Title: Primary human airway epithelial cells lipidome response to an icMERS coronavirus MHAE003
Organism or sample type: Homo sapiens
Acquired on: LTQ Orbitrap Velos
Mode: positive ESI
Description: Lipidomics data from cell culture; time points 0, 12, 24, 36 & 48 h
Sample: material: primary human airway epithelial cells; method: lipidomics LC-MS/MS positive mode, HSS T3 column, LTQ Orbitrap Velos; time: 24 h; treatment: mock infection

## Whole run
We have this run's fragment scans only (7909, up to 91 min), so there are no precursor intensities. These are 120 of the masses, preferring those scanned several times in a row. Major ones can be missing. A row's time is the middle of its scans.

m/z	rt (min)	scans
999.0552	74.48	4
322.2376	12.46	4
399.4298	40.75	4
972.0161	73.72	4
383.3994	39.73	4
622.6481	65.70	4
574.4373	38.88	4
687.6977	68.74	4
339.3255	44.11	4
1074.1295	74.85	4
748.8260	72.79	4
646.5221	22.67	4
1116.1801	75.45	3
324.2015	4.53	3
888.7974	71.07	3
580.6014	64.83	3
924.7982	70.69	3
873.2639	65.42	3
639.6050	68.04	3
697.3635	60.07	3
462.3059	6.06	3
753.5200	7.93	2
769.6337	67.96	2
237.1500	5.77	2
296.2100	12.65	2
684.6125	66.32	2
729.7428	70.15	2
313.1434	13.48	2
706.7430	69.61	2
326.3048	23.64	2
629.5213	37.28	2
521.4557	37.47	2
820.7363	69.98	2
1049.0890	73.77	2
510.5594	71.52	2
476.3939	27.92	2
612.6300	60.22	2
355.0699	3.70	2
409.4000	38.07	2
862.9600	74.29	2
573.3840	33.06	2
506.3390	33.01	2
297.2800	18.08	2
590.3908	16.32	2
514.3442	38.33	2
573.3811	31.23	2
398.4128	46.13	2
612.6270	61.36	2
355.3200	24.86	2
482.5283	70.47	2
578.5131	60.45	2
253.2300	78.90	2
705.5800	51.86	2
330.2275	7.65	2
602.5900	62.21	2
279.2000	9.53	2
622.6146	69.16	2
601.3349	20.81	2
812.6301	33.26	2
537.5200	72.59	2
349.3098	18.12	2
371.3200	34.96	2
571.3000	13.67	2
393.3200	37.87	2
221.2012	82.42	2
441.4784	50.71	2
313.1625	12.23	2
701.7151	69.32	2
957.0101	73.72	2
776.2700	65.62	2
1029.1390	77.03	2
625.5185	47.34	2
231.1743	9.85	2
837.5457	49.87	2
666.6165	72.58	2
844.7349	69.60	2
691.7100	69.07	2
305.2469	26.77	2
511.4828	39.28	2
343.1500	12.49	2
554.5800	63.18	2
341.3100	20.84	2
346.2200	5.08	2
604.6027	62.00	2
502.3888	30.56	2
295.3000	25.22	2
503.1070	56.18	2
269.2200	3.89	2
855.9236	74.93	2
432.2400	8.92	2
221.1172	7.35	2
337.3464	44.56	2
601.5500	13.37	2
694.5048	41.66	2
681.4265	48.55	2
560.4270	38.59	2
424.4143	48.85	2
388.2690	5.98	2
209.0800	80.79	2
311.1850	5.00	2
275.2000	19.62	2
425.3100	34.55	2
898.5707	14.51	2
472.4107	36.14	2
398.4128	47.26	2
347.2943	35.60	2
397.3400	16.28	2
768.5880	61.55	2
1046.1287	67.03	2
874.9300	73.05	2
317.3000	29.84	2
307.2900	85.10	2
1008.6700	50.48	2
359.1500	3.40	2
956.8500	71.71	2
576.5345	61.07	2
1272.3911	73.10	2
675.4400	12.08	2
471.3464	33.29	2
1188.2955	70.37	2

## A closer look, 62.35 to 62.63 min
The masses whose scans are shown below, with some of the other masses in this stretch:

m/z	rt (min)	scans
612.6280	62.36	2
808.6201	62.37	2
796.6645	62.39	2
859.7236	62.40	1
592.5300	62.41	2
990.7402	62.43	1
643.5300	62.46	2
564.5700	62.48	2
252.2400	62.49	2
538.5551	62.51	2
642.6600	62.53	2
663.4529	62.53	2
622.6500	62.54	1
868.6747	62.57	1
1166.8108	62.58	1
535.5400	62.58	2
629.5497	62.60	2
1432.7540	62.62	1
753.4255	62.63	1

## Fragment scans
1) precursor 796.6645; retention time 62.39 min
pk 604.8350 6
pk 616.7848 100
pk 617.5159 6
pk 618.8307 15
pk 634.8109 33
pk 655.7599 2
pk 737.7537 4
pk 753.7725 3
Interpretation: Ion formula C47H90NO8+; adduct and structure open. This scan alone may not settle the call. Much of the strong signal is not assigned to this ion.

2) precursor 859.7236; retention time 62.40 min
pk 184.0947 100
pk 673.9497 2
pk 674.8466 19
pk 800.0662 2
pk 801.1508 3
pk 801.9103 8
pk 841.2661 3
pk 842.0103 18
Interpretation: Best ion formula, uncertain: C49H100N2O7P+. This scan alone may not settle the call.

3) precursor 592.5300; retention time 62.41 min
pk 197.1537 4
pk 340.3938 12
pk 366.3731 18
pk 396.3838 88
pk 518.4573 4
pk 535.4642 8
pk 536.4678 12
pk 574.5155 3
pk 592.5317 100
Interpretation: Best ion formula, uncertain: C37H70NO4+. Confidence 0.51.

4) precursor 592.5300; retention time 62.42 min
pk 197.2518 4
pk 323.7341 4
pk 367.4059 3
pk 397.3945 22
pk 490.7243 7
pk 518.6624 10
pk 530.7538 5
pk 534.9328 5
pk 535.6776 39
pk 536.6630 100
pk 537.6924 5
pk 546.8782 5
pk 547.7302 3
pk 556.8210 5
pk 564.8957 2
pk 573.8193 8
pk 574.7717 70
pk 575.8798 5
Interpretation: Reads as inorganic or metal-containing ion. This scan alone may not settle the call. Confidence 0.78.

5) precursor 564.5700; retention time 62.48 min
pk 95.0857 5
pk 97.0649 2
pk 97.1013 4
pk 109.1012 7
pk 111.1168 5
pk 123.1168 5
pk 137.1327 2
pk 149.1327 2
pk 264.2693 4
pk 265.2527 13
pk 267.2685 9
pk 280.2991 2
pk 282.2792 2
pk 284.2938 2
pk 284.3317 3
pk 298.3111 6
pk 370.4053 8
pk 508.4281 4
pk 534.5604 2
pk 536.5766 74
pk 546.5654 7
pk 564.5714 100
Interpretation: C37H74NO2+; most likely C37H73NO2 as [M+H]+. No structure assigned. Confidence 0.86.

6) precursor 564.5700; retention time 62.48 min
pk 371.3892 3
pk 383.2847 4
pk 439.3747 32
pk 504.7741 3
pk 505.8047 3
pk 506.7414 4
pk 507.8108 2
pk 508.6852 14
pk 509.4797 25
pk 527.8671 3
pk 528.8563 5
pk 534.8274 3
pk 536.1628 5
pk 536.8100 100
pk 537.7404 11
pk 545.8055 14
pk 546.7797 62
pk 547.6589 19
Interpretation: Ion formula C37H74NO2+; adduct and structure open. This scan alone may not settle the call. Much of the strong signal is not assigned to this ion.

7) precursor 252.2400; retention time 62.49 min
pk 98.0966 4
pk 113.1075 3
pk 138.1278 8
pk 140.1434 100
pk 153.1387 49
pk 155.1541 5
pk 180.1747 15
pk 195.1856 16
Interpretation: C15H30N3+; most likely C15H29N3 as [M+H]+. No structure assigned. Confidence 0.76.

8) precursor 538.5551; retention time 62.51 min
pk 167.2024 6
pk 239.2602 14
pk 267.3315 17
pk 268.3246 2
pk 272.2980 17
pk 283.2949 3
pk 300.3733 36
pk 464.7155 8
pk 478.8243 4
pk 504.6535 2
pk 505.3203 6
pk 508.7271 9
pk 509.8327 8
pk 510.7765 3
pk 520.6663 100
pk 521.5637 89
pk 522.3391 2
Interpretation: Best ion formula, uncertain: C35H72NO2+.

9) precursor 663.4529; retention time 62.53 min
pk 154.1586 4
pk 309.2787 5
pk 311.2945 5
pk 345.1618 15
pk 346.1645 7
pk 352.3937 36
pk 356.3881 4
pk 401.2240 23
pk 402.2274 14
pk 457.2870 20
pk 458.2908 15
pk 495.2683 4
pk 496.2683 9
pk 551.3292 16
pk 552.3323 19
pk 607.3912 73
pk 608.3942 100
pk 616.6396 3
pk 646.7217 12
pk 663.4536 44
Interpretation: Ion formula C42H64O4P+; adduct and structure open. This scan alone may not settle the call.

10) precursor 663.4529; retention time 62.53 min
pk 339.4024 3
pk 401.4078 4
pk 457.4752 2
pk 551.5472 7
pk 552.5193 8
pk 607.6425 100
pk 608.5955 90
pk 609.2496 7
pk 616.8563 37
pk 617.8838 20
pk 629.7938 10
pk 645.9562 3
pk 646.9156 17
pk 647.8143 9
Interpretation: Best ion formula, uncertain: C42H64O4P+. This scan alone may not settle the call. Much of the strong signal is not assigned to this ion.

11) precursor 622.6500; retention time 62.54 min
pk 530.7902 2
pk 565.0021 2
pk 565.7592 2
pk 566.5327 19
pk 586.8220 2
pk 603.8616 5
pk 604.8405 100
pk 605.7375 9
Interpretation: Reads as inorganic or metal-containing ion. This scan alone may not settle the call. Confidence 0.78.

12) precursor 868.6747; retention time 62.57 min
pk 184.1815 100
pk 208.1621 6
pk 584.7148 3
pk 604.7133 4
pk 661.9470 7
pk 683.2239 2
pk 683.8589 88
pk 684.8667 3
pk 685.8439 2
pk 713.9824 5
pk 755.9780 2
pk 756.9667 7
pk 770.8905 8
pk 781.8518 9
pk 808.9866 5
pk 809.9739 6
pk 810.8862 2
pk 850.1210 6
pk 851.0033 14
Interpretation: Best ion formula, uncertain: C50H95NO8P+. This scan alone may not settle the call.

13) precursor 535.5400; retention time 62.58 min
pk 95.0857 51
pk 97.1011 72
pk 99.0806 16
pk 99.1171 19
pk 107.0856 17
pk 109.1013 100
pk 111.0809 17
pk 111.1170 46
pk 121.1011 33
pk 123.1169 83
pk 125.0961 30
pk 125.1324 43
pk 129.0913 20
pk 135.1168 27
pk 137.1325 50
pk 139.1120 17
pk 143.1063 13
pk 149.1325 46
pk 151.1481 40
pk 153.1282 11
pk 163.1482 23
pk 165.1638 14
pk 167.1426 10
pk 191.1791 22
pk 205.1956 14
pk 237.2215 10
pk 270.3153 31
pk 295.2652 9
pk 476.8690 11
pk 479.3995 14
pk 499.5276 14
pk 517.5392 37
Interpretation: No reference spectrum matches. No confident formula. Low-mass fragments fit 137.1325 C10H17+, 123.1169 C9H15+, 109.1013 C8H13+, 97.1011 C7H13+, 95.0857 C7H11+.

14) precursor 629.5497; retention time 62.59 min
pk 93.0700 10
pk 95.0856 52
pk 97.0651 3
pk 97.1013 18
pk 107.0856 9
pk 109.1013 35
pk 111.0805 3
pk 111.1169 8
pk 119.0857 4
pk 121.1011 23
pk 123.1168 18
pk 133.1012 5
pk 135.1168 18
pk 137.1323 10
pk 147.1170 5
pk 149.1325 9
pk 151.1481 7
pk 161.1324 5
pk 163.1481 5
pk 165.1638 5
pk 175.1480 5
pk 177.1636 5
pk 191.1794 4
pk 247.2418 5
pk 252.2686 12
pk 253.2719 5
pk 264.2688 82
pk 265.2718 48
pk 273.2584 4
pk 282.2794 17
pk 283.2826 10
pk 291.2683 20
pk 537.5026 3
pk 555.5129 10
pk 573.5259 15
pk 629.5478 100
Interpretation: Reads as inorganic or metal-containing ion. This scan alone may not settle the call. Confidence 0.77.

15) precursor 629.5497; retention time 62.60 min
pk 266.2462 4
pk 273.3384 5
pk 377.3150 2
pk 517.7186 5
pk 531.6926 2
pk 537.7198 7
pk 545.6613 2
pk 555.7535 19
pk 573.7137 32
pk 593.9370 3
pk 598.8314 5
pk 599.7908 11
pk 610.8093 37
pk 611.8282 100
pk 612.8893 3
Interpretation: Reads as inorganic or metal-containing ion. This scan alone may not settle the call. Confidence 0.78.

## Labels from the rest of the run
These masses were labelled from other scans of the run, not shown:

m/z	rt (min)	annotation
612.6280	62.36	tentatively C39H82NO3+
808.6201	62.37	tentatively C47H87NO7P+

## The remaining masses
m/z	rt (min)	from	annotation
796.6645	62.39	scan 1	probably C47H90NO8+ (the spectrum may be mixed)
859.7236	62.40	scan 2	tentatively C49H100N2O7P+
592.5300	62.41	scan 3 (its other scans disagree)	tentatively C37H70NO4+
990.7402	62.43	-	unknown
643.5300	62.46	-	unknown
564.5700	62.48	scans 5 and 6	probably C37H73NO2 [M+H]+
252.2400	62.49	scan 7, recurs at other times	probably C15H29N3 [M+H]+ (perhaps background, or a peak's tail)
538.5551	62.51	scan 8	tentatively C35H72NO2+
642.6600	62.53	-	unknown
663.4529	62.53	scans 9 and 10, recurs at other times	probably C42H64O4P+ (perhaps background, or a peak's tail)
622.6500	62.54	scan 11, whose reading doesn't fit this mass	unknown
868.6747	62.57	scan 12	tentatively C50H95NO8P+
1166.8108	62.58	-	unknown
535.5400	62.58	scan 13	unknown
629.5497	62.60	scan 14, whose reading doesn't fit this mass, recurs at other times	unknown (perhaps background, or a peak's tail)
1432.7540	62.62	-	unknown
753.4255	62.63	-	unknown